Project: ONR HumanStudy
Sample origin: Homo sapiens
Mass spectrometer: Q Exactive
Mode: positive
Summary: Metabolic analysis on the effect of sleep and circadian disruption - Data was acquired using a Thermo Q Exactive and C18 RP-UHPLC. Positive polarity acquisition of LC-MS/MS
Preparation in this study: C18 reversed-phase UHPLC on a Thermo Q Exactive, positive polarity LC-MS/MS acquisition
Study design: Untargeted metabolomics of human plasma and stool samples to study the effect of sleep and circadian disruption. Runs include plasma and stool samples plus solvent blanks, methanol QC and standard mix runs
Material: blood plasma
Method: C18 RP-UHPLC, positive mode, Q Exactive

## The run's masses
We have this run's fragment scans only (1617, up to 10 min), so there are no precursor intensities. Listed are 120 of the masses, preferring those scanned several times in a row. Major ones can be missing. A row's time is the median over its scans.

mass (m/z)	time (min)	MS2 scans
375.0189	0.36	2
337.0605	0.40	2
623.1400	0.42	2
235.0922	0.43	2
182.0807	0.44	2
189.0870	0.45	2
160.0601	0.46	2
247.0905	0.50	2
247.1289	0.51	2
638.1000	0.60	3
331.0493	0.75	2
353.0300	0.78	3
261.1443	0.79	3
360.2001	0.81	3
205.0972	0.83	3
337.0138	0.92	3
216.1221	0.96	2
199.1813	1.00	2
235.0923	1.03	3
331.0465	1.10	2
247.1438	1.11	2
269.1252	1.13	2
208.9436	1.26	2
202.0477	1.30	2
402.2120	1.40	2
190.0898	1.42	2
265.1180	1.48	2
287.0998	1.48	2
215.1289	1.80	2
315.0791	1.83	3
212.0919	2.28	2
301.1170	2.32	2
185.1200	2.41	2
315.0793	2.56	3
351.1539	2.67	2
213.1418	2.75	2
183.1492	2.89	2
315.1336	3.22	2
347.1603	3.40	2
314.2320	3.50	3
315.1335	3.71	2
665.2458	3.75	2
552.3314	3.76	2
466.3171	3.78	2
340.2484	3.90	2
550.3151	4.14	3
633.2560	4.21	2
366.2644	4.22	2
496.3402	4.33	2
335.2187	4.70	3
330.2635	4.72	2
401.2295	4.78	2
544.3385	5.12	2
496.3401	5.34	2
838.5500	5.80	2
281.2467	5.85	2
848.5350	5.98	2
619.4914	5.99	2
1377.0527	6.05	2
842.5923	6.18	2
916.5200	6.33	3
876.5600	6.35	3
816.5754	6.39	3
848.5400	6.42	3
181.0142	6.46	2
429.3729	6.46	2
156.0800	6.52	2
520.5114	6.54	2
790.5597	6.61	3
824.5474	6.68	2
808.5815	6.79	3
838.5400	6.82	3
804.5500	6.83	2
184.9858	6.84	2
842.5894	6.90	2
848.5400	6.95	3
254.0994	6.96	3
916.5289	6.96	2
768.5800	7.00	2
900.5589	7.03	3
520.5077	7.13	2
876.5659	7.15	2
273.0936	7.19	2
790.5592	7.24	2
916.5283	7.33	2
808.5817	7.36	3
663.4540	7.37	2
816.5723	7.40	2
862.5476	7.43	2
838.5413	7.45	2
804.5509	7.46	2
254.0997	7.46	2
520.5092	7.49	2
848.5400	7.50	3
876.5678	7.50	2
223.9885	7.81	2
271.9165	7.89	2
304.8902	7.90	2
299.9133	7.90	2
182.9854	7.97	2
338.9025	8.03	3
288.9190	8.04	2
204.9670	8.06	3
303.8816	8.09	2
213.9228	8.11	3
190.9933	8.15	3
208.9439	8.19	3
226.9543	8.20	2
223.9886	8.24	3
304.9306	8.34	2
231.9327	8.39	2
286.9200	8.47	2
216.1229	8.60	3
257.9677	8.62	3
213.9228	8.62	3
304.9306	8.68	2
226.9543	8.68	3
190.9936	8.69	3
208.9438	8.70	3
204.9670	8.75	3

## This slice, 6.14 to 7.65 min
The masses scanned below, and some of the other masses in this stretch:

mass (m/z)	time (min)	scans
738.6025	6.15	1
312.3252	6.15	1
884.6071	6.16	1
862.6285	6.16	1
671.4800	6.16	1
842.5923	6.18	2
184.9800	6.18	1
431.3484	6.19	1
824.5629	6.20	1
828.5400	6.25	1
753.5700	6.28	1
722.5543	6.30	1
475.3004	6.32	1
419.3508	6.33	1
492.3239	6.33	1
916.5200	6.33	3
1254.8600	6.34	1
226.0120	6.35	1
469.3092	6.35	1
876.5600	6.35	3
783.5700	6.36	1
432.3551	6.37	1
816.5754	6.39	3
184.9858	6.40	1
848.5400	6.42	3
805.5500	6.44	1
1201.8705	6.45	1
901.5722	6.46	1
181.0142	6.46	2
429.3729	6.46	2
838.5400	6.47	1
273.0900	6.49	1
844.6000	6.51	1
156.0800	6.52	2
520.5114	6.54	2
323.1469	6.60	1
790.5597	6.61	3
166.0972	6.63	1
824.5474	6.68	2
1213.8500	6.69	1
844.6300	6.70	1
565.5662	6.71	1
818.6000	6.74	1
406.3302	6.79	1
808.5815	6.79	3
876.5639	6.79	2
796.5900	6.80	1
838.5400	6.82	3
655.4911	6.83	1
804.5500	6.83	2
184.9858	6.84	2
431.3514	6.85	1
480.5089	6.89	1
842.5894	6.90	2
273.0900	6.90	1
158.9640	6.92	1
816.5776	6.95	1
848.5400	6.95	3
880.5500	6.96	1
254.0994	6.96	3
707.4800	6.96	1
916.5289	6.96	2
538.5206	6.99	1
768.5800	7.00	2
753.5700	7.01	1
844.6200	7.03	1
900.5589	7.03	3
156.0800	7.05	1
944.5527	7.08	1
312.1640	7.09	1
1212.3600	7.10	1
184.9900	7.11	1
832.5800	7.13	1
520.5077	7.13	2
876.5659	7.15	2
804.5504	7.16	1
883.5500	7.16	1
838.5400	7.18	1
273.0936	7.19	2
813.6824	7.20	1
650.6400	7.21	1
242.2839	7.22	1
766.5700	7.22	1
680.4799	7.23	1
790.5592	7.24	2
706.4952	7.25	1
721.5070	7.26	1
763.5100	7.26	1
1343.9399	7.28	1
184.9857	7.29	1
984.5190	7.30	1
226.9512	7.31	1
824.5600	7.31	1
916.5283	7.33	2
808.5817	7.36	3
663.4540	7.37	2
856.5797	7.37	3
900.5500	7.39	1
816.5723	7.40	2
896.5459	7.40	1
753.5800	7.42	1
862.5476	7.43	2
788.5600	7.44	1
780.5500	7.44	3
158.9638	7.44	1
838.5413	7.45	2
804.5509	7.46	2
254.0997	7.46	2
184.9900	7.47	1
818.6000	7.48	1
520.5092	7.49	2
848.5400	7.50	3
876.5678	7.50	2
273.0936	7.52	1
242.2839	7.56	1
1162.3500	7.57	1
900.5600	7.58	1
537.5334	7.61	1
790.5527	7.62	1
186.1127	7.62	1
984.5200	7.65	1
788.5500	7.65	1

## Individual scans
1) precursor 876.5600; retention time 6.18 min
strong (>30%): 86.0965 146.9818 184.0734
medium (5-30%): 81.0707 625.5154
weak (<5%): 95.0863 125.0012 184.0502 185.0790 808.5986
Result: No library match. No confident formula. Low-mass fragments fit 86.0965 C5H12N+, 81.0707 C6H9+.

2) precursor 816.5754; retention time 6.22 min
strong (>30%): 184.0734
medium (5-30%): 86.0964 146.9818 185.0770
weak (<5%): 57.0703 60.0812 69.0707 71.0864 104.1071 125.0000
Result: Probably PC 36:3;O2, C44H82NO10P, as [M+H]+. Estimated probability 0.82.
Assigned peaks: 86.0964 C5H12N+ | 125.0000 C2H6O4P+ | 184.0734 C5H15NO4P+

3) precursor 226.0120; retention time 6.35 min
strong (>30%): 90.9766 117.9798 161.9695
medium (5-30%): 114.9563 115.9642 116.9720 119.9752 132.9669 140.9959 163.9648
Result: Likely inorganic or metal-containing ion. Estimated probability 0.80.

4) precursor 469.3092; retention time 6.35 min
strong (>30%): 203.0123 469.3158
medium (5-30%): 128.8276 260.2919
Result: Ion formula probably C26H46O5P+.

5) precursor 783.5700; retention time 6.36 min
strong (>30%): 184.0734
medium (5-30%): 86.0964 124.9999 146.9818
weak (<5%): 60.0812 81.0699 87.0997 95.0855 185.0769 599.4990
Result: Ion formula probably C42H82NNaO8P+. What was isolated is the M+1 isotope of that ion. Estimated probability 0.84.

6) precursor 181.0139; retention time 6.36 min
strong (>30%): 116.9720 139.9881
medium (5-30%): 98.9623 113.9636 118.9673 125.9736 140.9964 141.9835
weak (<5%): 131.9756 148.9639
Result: Likely inorganic or metal-containing ion. Estimated probability 0.80.

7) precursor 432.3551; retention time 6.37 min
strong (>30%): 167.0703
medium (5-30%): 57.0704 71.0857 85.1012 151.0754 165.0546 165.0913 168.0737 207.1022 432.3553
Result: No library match. No confident formula. Low-mass fragments fit 85.1012 C6H13+, 71.0857 C5H11+, 57.0704 C4H9+.

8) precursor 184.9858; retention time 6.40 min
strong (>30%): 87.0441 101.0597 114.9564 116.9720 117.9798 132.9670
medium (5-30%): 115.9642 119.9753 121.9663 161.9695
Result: Likely inorganic or metal-containing ion. Estimated probability 0.80.

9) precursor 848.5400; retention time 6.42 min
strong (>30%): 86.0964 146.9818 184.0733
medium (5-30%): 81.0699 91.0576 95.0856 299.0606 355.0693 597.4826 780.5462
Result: Ion formula probably C45H80NNaO10P+. This ion alone may not settle the call. Estimated probability 0.51.
Assigned peaks: 81.0699 C6H9+ | 86.0964 C5H12N+ | 95.0856 C7H11+ | 146.9818 C2H5NaO4P+

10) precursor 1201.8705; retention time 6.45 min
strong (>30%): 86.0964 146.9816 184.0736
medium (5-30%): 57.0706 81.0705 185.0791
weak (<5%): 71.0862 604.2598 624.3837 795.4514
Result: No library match. No confident formula. Low-mass fragments fit 86.0964 C5H12N+, 81.0705 C6H9+, 57.0706 C4H9+.

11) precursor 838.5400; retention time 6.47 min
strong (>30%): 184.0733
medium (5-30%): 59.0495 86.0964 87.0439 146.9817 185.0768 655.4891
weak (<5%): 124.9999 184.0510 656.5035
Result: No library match. No confident formula. Low-mass fragments fit 87.0439 C4H7O2+, 86.0964 C5H12N+, 59.0495 C3H7O+.

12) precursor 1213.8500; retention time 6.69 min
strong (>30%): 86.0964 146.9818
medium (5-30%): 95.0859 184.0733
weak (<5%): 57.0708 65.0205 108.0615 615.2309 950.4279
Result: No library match. No confident formula. Low-mass fragments fit 95.0859 C7H11+, 86.0964 C5H12N+.

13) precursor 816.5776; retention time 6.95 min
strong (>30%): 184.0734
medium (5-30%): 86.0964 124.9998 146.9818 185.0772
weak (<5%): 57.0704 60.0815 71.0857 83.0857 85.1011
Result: Ion formula probably C44H83NO10P+. Estimated probability 0.81.
Assigned peaks: 86.0964 C5H12N+ | 124.9998 C2H6O4P+ | 184.0734 C5H15NO4P+

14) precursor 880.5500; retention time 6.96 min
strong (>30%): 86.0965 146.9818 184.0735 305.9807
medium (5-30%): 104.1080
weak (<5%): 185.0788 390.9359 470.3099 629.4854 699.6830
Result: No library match. No confident formula. Low-mass fragments fit 104.1080 C5H14NO+, 86.0965 C5H12N+. Often a marker: 104.1080 (choline); isomers are possible.

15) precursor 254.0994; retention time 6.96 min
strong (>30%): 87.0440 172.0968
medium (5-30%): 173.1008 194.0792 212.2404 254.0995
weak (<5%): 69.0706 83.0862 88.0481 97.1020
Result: Tentatively 2-[acetyl(2-acetyloxyethyl)amino]ethyl acetate, CC(=O)OCCN(CCOC(C)=O)C(C)=O (C10H17NO5, [M+Na]+). Estimated probability 0.65. Class: Carboxylic acids and derivatives.
Assigned peaks: 87.0440 C4H7O2+ | 172.0968 C8H14NO3+ | 194.0792 C8H13NNaO3+ | 254.0995 C10H17NNaO5+ precursor
Structure candidates for C10H17NO5 [M+Na]+, most likely first: 65% 2-[acetyl(2-acetyloxyethyl)amino]ethyl acetate, CC(=O)OCCN(CCOC(C)=O)C(C)=O | 35% none of these

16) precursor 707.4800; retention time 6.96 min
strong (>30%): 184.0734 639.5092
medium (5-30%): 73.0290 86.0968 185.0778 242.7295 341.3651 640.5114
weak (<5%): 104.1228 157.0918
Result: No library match. No confident formula. Low-mass fragments fit 86.0968 C5H12N+, 73.0290 C3H5O2+.

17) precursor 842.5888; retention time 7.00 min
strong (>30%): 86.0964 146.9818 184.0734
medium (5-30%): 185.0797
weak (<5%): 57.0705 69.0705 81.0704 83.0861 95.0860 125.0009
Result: Tentatively the lipid PC 38:4;O2 (C46H84NO10P, [M+H]+). Estimated probability 0.56.
Assigned peaks: 86.0964 C5H12N+ | 184.0734 C5H15NO4P+

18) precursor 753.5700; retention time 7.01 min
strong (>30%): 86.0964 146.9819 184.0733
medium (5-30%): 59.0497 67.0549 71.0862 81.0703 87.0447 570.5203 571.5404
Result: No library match. No confident formula. Low-mass fragments fit 87.0447 C4H7O2+, 86.0964 C5H12N+, 81.0703 C6H9+, 71.0862 C5H11+, 67.0549 C5H7+, 59.0497 C3H7O+.

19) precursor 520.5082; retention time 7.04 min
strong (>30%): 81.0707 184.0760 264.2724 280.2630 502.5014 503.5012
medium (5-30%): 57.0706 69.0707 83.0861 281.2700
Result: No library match. No confident formula. Low-mass fragments fit 83.0861 C6H11+, 81.0707 C6H9+, 69.0707 C5H9+, 57.0706 C4H9+.

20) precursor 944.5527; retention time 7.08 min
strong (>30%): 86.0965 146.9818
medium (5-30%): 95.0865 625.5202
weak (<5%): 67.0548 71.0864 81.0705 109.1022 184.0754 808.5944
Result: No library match. No confident formula. Low-mass fragments fit 95.0865 C7H11+, 86.0965 C5H12N+.

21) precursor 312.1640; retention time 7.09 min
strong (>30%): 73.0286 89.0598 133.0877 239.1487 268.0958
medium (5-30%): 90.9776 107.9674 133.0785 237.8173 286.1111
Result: Ion formula probably C12H26NO8+. Estimated probability 0.82.
Assigned peaks: 73.0286 C3H5O2+ | 89.0598 C4H9O2+ | 239.1487 C10H23O6+

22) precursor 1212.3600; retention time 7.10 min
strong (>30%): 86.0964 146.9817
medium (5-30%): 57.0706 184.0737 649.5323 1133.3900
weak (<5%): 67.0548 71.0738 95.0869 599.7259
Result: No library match. No confident formula. Low-mass fragments fit 86.0964 C5H12N+, 57.0706 C4H9+.

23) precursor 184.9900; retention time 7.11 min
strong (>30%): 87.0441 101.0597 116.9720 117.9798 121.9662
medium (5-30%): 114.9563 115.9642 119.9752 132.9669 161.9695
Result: Likely inorganic or metal-containing ion. Estimated probability 0.80.

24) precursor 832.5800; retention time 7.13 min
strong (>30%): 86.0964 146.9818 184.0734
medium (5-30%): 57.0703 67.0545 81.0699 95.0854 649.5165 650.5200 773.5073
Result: C46H84NNaO8P+; most likely C46H84NO8P as [M+Na]+. No structure assigned. Estimated probability 0.85.
Assigned peaks: 57.0703 C4H9+ | 67.0545 C5H7+ | 81.0699 C6H9+ | 86.0964 C5H12N+ | 95.0854 C7H11+ | 146.9818 C2H5NaO4P+ | 773.5073 C43H75NaO8P+

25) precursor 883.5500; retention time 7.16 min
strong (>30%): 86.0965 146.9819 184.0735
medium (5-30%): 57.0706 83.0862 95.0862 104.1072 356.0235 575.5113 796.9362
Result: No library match. No confident formula. Low-mass fragments fit 104.1072 C5H14NO+, 95.0862 C7H11+, 86.0965 C5H12N+, 83.0862 C6H11+, 57.0706 C4H9+.

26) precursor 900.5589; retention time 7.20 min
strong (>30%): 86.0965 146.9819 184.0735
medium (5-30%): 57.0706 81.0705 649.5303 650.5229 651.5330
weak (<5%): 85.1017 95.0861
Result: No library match. No confident formula. Low-mass fragments fit 86.0965 C5H12N+, 81.0705 C6H9+, 57.0706 C4H9+.

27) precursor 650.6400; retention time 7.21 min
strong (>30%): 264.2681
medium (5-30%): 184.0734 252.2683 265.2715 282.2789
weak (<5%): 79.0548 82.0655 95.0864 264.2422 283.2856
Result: Tentatively the lipid Cer 42:1;O2 (C42H83NO3, [M+H]+). Estimated probability 0.58.
Assigned peaks: 252.2683 C17H34N+ | 264.2681 C18H34N+ | 282.2789 C18H36NO+

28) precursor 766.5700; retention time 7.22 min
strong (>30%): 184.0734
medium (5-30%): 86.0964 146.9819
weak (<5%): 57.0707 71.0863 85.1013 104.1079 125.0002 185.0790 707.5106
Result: Ion formula probably C44H81NO7P+. Estimated probability 0.79.
Assigned peaks: 71.0863 C5H11+ | 85.1013 C6H13+ | 86.0964 C5H12N+ | 125.0002 C2H6O4P+ | 184.0734 C5H15NO4P+

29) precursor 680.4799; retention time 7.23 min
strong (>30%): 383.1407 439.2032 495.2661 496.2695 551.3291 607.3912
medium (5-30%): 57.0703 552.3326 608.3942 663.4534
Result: Likely Tris(2,4-di-tert-butylphenyl)phosphate, CC(C)(C)c1ccc(OP(=O)(Oc2ccc(C(C)(C)C)cc2C(C)(C)C)Oc2ccc(C(C)(C)C)cc2C(C)(C)C)c(C(C)(C)C)c1 (C42H63O4P, [M+NH4]+). Estimated probability 0.86.
Assigned peaks: 57.0703 C4H9+ (*C(C)(C)C) | 383.1407 C22H24O4P+ | 439.2032 C26H32O4P+ | 495.2661 C30H40O4P+ | 551.3291 C34H48O4P+ | 607.3912 C38H56O4P+ | 663.4534 C42H64O4P+
Structure candidates for C42H63O4P [M+NH4]+, most likely first: 86% Tris(2,4-di-tert-butylphenyl)phosphate, CC(C)(C)c1ccc(OP(=O)(Oc2ccc(C(C)(C)C)cc2C(C)(C)C)Oc2ccc(C(C)(C)C)cc2C(C)(C)C)c(C(C)(C)C)c1 | 14% none of these

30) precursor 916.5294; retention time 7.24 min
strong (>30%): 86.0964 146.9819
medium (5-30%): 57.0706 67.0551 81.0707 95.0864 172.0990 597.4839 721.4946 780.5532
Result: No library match. No confident formula. Low-mass fragments fit 95.0864 C7H11+, 86.0964 C5H12N+, 81.0707 C6H9+, 67.0551 C5H7+, 57.0706 C4H9+.

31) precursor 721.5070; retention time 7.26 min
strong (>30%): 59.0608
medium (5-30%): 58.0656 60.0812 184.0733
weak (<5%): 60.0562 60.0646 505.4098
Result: Ion formula probably C44H70N2O4P+. This ion alone may not settle the call. Estimated probability 0.84.
Assigned peaks: 58.0656 C3H8N+ | 59.0608 C2H7N2+ | 60.0812 C3H10N+ | 184.0733 C5H15NO4P+

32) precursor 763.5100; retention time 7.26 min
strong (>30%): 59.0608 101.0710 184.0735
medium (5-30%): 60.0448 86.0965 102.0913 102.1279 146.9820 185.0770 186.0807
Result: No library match. No confident formula. Low-mass fragments fit 102.1279 C6H16N+, 101.0710 C4H9N2O+, 86.0965 C5H12N+, 60.0448 C2H6NO+, 59.0608 C2H7N2+.

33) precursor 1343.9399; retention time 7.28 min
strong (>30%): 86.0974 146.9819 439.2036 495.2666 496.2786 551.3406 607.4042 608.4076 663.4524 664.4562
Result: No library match. No confident formula. Low-mass fragments fit 86.0974 C5H12N+. Often a marker: 86.0974 (leucine or isoleucine immonium); isomers are possible.

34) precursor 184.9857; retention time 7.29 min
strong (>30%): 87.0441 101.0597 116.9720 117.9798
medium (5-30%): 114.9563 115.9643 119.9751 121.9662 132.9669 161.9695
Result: Likely inorganic or metal-containing ion. Estimated probability 0.80.

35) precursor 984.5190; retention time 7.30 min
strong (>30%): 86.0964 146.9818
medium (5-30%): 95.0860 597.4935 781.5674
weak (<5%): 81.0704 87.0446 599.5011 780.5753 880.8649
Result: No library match. No confident formula. Low-mass fragments fit 95.0860 C7H11+, 86.0964 C5H12N+. Often a marker: 86.0964 (leucine or isoleucine immonium); isomers are possible.

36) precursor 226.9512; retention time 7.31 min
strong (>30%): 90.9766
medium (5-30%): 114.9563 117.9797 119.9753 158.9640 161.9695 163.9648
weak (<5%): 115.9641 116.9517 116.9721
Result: Likely salt cluster ion. Estimated probability 0.80.

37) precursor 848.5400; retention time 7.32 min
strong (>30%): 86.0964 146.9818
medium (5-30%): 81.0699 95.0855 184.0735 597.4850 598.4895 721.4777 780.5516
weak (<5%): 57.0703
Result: Ion formula probably C45H80NNaO10P+. This ion alone may not settle the call. Estimated probability 0.79.
Assigned peaks: 57.0703 C4H9+ | 81.0699 C6H9+ | 86.0964 C5H12N+ | 95.0855 C7H11+ | 146.9818 C2H5NaO4P+ | 598.4895 C33H70NNaO4P+

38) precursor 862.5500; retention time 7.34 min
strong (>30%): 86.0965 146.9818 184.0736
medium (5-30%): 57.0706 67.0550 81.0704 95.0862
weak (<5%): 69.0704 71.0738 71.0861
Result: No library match. No confident formula. Low-mass fragments fit 95.0862 C7H11+, 86.0965 C5H12N+, 81.0704 C6H9+, 67.0550 C5H7+, 57.0706 C4H9+.

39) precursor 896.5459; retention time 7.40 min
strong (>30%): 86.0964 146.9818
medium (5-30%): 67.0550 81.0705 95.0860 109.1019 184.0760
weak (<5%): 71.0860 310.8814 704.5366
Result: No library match. No confident formula. Low-mass fragments fit 109.1019 C8H13+, 95.0860 C7H11+, 86.0964 C5H12N+, 81.0705 C6H9+, 67.0550 C5H7+.

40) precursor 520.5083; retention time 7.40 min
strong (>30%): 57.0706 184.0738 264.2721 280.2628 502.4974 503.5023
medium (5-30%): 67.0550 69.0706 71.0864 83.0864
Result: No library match. No confident formula. Precursor loses H2O to 502.4974. Low-mass fragments fit 83.0864 C6H11+, 71.0864 C5H11+, 69.0706 C5H9+, 67.0550 C5H7+, 57.0706 C4H9+.

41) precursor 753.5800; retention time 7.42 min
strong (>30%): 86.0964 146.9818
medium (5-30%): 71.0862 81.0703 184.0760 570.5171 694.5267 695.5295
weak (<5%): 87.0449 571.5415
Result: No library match. No confident formula. Low-mass fragments fit 86.0964 C5H12N+, 81.0703 C6H9+, 71.0862 C5H11+.

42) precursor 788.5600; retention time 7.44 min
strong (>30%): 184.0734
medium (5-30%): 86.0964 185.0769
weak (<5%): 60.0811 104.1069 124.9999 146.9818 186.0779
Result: Ion formula probably C44H80NNaO7P+. Estimated probability 0.89. Class: Glycerophospholipids.
Assigned peaks: 86.0964 C5H12N+

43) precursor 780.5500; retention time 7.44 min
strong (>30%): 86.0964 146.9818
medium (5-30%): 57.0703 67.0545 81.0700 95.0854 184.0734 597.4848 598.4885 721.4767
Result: C42H80NNaO8P+; most likely C42H80NO8P as [M+Na]+. No structure assigned. Estimated probability 0.82. Class: Glycerophospholipids.
Assigned peaks: 57.0703 C4H9+ | 67.0545 C5H7+ | 81.0700 C6H9+ | 86.0964 C5H12N+ | 95.0854 C7H11+ | 146.9818 C2H5NaO4P+ | 721.4767 C39H71NaO8P+

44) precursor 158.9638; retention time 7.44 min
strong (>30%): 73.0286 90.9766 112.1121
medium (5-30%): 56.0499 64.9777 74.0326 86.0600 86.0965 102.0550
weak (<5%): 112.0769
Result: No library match. No confident formula.

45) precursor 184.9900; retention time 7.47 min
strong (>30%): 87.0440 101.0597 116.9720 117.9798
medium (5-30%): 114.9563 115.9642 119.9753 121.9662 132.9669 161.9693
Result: Likely inorganic or metal-containing ion. Estimated probability 0.80.

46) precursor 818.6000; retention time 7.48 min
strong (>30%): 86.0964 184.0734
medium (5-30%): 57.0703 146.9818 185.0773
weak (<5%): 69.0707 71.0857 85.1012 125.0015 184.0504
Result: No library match. No confident formula. Low-mass fragments fit 86.0964 C5H12N+, 57.0703 C4H9+.

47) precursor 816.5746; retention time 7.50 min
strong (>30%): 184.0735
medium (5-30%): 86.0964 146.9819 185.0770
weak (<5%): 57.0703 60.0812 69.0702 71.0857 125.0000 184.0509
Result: Probably PC 36:3;O2, C44H82NO10P, as [M+H]+. Estimated probability 0.82.
Assigned peaks: 86.0964 C5H12N+ | 184.0735 C5H15NO4P+

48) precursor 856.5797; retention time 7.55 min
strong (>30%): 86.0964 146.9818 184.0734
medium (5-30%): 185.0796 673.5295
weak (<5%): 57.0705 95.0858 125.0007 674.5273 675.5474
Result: Ion formula probably C48H84NNaO8P+. Estimated probability 0.52.
Assigned peaks: 86.0964 C5H12N+ | 95.0858 C7H11+ | 146.9818 C2H5NaO4P+

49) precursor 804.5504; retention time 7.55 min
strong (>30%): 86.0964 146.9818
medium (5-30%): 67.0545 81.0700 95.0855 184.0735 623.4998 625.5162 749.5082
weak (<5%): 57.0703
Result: C44H80NNaO8P+; most likely C44H80NO8P as [M+Na]+. No structure assigned. Estimated probability 0.73.
Assigned peaks: 57.0703 C4H9+ | 67.0545 C5H7+ | 81.0700 C6H9+ | 86.0964 C5H12N+ | 95.0855 C7H11+ | 146.9818 C2H5NaO4P+

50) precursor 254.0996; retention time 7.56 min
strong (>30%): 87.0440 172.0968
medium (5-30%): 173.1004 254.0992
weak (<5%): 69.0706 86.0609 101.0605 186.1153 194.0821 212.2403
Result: Tentatively 2-[acetyl(2-acetyloxyethyl)amino]ethyl acetate, CC(=O)OCCN(CCOC(C)=O)C(C)=O (C10H17NO5, [M+Na]+). Estimated probability 0.65.
Assigned peaks: 87.0440 C4H7O2+ | 172.0968 C8H14NO3+ | 194.0821 C10H12NO3+ | 254.0992 C10H17NNaO5+ precursor
Structure candidates for C10H17NO5 [M+Na]+, most likely first: 65% 2-[acetyl(2-acetyloxyethyl)amino]ethyl acetate, CC(=O)OCCN(CCOC(C)=O)C(C)=O | 35% none of these

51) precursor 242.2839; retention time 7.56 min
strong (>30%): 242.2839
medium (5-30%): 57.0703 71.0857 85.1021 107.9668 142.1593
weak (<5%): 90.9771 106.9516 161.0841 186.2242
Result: Ion formula C16H36N+; adduct and structure open. Estimated probability 0.99.
Assigned peaks: 57.0703 C4H9+ | 71.0857 C5H11+ | 85.1021 C6H13+ | 142.1593 C9H20N+ | 242.2839 C16H36N+ precursor

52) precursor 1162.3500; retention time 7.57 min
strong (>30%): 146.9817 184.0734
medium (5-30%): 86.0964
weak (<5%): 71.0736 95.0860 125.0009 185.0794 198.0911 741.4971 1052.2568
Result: Likely siloxane background ion. This scan alone may not settle the call. Estimated probability 0.93.

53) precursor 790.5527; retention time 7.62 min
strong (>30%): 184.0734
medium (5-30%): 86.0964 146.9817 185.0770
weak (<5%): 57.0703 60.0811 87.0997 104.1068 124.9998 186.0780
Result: C42H81NO10P+; most likely C42H80NO10P as [M+H]+. No structure assigned. Estimated probability 0.94. Class: Glycerophospholipids.
Assigned peaks: 86.0964 C5H12N+ | 124.9998 C2H6O4P+ | 184.0734 C5H15NO4P+

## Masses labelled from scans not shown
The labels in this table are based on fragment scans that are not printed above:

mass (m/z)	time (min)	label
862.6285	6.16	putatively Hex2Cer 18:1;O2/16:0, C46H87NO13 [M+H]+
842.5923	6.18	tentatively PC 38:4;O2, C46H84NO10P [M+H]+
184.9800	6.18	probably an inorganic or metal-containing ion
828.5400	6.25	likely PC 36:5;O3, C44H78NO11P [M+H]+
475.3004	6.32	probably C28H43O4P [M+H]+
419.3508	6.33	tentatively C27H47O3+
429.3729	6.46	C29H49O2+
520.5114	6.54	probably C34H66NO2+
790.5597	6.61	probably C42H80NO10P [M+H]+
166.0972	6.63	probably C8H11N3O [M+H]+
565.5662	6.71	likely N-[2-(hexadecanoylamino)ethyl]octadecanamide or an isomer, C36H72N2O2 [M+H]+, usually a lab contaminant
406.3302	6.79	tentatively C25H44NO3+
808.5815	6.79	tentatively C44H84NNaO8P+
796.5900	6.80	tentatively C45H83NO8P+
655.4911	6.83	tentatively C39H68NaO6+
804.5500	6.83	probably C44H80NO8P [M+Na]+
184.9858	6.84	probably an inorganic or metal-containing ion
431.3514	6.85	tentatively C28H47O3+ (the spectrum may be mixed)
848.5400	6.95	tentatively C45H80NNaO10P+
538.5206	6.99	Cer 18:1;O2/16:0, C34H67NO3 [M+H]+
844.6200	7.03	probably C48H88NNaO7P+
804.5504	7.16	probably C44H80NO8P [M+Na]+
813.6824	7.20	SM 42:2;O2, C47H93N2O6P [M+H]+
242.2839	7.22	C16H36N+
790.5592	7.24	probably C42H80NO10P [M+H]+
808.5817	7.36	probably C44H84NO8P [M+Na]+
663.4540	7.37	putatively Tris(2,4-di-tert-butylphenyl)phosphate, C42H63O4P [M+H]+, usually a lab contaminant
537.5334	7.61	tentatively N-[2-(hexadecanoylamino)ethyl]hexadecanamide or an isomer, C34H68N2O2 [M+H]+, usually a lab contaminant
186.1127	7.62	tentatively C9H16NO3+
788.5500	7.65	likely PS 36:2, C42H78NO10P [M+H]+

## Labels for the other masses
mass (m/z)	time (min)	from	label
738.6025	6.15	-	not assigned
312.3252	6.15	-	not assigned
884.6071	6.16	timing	probably [M+Na]+ of the molecule that gives 862.6285 (putatively Hex2Cer 18:1;O2/16:0)
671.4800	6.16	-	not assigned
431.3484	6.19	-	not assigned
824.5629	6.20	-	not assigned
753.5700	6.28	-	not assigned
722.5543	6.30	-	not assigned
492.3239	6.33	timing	probably [M+NH4]+ of the molecule that gives 475.3004 (C28H43O4P)
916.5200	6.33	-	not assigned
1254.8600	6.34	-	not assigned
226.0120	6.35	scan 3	probably an inorganic or metal-containing ion
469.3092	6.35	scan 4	tentatively C26H46O5P+
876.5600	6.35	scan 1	not assigned
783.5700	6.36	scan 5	perhaps an isotope peak of C42H82NNaO8P+
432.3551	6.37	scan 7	not assigned
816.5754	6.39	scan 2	likely PC 36:3;O2, C44H82NO10P [M+H]+
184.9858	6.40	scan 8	probably an inorganic or metal-containing ion
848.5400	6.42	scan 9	tentatively C45H80NNaO10P+
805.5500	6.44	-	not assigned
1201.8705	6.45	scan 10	not assigned
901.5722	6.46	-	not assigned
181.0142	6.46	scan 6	probably an inorganic or metal-containing ion
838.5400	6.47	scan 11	not assigned
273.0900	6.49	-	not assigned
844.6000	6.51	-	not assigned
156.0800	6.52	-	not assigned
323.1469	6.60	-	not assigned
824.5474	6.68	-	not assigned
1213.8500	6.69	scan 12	not assigned
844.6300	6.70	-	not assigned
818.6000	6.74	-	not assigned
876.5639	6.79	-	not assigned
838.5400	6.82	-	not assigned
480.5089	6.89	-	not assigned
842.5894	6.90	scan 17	tentatively PC 38:4;O2, C46H84NO10P [M+H]+
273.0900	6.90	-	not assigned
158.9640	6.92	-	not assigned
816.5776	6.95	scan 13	tentatively C44H83NO10P+
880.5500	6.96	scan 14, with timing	probably [M+K]+ of the molecule that gives 842.5894 (tentatively PC 38:4;O2)
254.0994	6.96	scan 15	tentatively 2-[acetyl(2-acetyloxyethyl)amino]ethyl acetate, C10H17NO5 [M+Na]+, usually a lab contaminant
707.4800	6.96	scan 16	not assigned
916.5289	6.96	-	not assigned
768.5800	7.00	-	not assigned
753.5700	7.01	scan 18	not assigned
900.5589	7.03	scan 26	not assigned
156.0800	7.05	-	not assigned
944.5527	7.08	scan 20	not assigned
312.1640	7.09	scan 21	tentatively C12H26NO8+
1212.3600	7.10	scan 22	not assigned
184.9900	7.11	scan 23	probably an inorganic or metal-containing ion
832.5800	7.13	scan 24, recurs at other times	probably C46H84NO8P [M+Na]+ (perhaps background, or a peak's tail)
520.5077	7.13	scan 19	not assigned
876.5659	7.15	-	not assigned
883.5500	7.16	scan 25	not assigned
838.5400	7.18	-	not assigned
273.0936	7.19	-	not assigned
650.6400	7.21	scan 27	tentatively Cer 42:1;O2, C42H83NO3 [M+H]+
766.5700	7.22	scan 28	tentatively C44H81NO7P+
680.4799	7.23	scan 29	likely Tris(2,4-di-tert-butylphenyl)phosphate, C42H63O4P [M+NH4]+, usually a lab contaminant
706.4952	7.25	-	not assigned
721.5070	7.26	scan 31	tentatively C44H70N2O4P+
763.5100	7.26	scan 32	not assigned
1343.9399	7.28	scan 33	not assigned
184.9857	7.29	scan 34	probably an inorganic or metal-containing ion
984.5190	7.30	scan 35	not assigned
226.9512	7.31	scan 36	probably a salt cluster ion
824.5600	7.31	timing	probably [M+K]+ of the molecule that gives 808.5817 (C44H84NO8P)
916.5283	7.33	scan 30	not assigned
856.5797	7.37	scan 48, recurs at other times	tentatively C48H84NNaO8P+ (perhaps background, or a peak's tail)
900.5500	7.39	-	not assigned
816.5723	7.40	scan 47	likely PC 36:3;O2, C44H82NO10P [M+H]+
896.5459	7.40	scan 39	not assigned
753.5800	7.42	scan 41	not assigned
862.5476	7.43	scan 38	not assigned
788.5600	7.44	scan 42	tentatively C44H80NNaO7P+
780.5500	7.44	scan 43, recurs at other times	probably C42H80NO8P [M+Na]+ (perhaps background, or a peak's tail)
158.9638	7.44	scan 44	not assigned
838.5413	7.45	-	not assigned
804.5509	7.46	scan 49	probably C44H80NO8P [M+Na]+
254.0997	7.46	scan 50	tentatively 2-[acetyl(2-acetyloxyethyl)amino]ethyl acetate, C10H17NO5 [M+Na]+, usually a lab contaminant
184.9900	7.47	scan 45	probably an inorganic or metal-containing ion
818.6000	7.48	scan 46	not assigned
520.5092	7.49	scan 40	not assigned
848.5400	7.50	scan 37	tentatively C45H80NNaO10P+
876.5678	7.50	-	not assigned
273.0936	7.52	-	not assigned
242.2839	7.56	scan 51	C16H36N+
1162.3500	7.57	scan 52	probably a siloxane background ion
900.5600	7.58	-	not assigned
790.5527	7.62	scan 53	probably C42H80NO10P [M+H]+
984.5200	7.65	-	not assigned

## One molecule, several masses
- At 6.16 min, 2 masses probably come from one molecule, putatively Hex2Cer 18:1;O2/16:0 (C46H87NO13): 862.6285 [M+H]+ and 884.6071 [M+Na]+.
- At 6.32 min, 2 masses probably come from one molecule, C28H43O4P: 475.3004 [M+H]+ and 492.3239 [M+NH4]+.
- At 6.90 min, 2 masses probably come from one molecule, tentatively PC 38:4;O2 (C46H84NO10P): 842.5894 [M+H]+ and 880.5500 [M+K]+.
- At 7.36 min, 2 masses probably come from one molecule, C44H84NO8P: 808.5817 [M+Na]+ and 824.5600 [M+K]+.